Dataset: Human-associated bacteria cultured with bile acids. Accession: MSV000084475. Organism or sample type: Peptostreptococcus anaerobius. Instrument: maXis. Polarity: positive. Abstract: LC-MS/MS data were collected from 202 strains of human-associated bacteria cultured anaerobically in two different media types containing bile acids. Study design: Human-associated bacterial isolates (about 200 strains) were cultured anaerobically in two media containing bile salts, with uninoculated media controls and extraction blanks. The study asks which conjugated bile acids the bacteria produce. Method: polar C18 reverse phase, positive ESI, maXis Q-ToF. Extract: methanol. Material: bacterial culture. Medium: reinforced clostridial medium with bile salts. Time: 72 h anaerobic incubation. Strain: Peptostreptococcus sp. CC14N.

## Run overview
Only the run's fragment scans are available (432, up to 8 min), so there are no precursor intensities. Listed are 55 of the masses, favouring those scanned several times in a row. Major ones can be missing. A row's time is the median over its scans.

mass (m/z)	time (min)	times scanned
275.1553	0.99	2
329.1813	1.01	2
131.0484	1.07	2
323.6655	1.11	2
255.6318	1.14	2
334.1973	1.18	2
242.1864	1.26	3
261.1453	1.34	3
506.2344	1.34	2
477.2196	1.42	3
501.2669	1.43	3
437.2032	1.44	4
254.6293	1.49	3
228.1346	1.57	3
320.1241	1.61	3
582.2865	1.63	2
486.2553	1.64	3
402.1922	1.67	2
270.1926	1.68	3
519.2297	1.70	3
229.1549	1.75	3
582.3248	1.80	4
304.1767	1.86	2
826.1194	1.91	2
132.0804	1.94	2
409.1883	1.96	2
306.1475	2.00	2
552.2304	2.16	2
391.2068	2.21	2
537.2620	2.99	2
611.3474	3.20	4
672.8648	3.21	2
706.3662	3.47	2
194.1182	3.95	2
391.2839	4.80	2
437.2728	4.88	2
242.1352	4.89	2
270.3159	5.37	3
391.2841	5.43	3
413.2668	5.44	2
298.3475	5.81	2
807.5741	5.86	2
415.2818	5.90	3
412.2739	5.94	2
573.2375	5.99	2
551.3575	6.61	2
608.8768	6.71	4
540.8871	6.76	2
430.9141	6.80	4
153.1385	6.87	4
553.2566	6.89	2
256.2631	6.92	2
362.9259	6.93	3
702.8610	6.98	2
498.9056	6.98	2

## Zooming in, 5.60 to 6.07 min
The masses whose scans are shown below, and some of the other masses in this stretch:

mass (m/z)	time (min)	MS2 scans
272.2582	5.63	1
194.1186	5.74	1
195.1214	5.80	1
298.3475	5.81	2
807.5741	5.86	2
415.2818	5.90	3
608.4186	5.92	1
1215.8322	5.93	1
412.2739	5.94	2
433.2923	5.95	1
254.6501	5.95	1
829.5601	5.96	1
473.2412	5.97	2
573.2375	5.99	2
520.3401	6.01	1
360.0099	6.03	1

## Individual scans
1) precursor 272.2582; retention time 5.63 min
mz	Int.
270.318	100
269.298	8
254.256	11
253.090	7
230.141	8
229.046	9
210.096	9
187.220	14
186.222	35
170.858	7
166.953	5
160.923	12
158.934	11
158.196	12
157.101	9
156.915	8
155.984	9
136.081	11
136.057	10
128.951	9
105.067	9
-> Ion formula C16H34NO2+; adduct and structure open. Some main peaks are unassigned, so the spectrum may be mixed.

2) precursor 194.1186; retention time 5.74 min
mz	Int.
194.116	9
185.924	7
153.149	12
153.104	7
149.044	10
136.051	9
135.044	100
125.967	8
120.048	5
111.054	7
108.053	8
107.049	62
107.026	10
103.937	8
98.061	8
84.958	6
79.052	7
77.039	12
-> Ion formula C11H16NO2+; adduct and structure open. A better scan would help confirm this.
Annotated peaks: 77.039 = C6H5+; 98.061 = C5H8NO+; 107.049 = C7H7O+; 135.044 = C8H7O2+; 194.116 = C11H16NO2+ precursor

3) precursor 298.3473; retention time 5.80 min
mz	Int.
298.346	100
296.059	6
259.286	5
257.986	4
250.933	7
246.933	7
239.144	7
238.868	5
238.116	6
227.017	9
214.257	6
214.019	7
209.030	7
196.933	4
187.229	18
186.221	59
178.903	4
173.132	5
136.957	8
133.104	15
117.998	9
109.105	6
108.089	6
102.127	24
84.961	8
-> Ion formula C20H44N+; adduct and structure open.

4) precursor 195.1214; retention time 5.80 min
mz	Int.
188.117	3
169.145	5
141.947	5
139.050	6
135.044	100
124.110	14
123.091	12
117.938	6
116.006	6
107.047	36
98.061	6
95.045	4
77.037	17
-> Ion formula probably C11H16NO2+. The selected precursor is its M+1 isotope peak.

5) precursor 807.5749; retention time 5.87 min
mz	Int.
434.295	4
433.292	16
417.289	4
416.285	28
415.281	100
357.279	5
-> Ion formula C48H80NaO8+; adduct and structure open. Class: Steroids and steroid derivatives.
Annotated peaks: 357.279 = C24H37O2+; 415.281 = C24H40NaO4+

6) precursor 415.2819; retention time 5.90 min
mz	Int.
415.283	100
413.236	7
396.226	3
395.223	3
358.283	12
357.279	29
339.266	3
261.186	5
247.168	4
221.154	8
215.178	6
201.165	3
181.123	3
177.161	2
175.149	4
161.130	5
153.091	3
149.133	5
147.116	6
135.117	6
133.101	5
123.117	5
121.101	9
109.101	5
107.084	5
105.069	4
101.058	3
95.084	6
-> Ion formula C24H40NaO4+; adduct and structure open.
Annotated peaks: 109.101 = C8H13+; 121.101 = C9H13+; 123.117 = C9H15+; 133.101 = C10H13+; 135.117 = C10H15+; 153.091 = C9H13O2+; 221.154 = C14H21O2+; 247.168 = C16H23O2+; 261.186 = C17H25O2+; 339.266 = C22H36NaO+; 357.279 = C24H37O2+; 415.283 = C24H40NaO4+ precursor

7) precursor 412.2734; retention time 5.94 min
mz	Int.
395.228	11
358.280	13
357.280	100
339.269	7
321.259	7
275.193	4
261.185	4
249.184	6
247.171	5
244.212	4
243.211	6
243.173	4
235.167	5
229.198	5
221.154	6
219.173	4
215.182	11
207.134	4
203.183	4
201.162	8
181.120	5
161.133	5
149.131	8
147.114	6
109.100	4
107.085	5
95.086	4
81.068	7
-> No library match. Formula: undetermined. Fragments with one fitting formula: 161.133 C12H17+, 107.085 C8H11+.

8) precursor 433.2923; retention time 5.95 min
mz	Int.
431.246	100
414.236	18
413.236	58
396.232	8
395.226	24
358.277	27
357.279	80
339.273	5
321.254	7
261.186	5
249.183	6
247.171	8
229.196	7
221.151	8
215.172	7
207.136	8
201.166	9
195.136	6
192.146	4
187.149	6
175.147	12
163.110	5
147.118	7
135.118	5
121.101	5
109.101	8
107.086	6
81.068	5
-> Ion formula C24H42NaO5+; adduct and structure open. Another ion of the same compound would help confirm this. Some main peaks are unassigned, so the spectrum may be mixed.

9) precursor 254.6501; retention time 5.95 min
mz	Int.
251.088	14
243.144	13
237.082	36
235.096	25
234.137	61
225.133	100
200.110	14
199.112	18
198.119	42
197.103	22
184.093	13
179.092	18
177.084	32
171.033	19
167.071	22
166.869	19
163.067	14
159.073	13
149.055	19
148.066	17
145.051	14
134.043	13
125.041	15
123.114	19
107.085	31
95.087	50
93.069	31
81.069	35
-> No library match. Formula: undetermined.

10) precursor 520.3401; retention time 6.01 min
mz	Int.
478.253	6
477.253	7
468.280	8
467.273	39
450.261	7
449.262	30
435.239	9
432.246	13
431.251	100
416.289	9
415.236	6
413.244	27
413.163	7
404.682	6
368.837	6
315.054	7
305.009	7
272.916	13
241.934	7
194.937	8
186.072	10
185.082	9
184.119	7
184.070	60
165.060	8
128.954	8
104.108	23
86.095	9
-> Ion formula probably C26H51NO7P+. Some main peaks are unassigned, so the spectrum may be mixed.

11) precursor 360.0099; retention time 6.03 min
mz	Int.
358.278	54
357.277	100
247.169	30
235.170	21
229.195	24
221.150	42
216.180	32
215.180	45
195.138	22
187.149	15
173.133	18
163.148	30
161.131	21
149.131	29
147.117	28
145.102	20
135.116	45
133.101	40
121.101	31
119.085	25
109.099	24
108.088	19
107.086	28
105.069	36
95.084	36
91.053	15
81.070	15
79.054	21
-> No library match. Formula: undetermined. Fragments with one fitting formula: 147.117 C11H15+, 145.102 C11H13+, 133.101 C10H13+, 121.101 C9H13+, 119.085 C9H11+, 107.086 C8H11+, 105.069 C8H9+, 81.070 C6H9+, 79.054 C6H7+.

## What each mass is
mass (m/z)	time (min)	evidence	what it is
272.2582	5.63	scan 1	probably C16H34NO2+ (the spectrum may be mixed)
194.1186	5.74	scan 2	probably C11H16NO2+
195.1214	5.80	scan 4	perhaps an isotope peak of C11H16NO2+
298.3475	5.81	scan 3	probably C20H44N+
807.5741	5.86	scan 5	C48H80NaO8+
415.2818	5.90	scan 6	C24H40NaO4+
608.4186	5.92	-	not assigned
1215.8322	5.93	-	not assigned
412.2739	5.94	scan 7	not assigned
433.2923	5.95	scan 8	probably C24H42NaO5+ (the spectrum may be mixed)
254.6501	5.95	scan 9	not assigned
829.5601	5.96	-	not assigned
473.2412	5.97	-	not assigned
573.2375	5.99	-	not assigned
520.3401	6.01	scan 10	tentatively C26H51NO7P+ (the spectrum may be mixed)
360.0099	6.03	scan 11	not assigned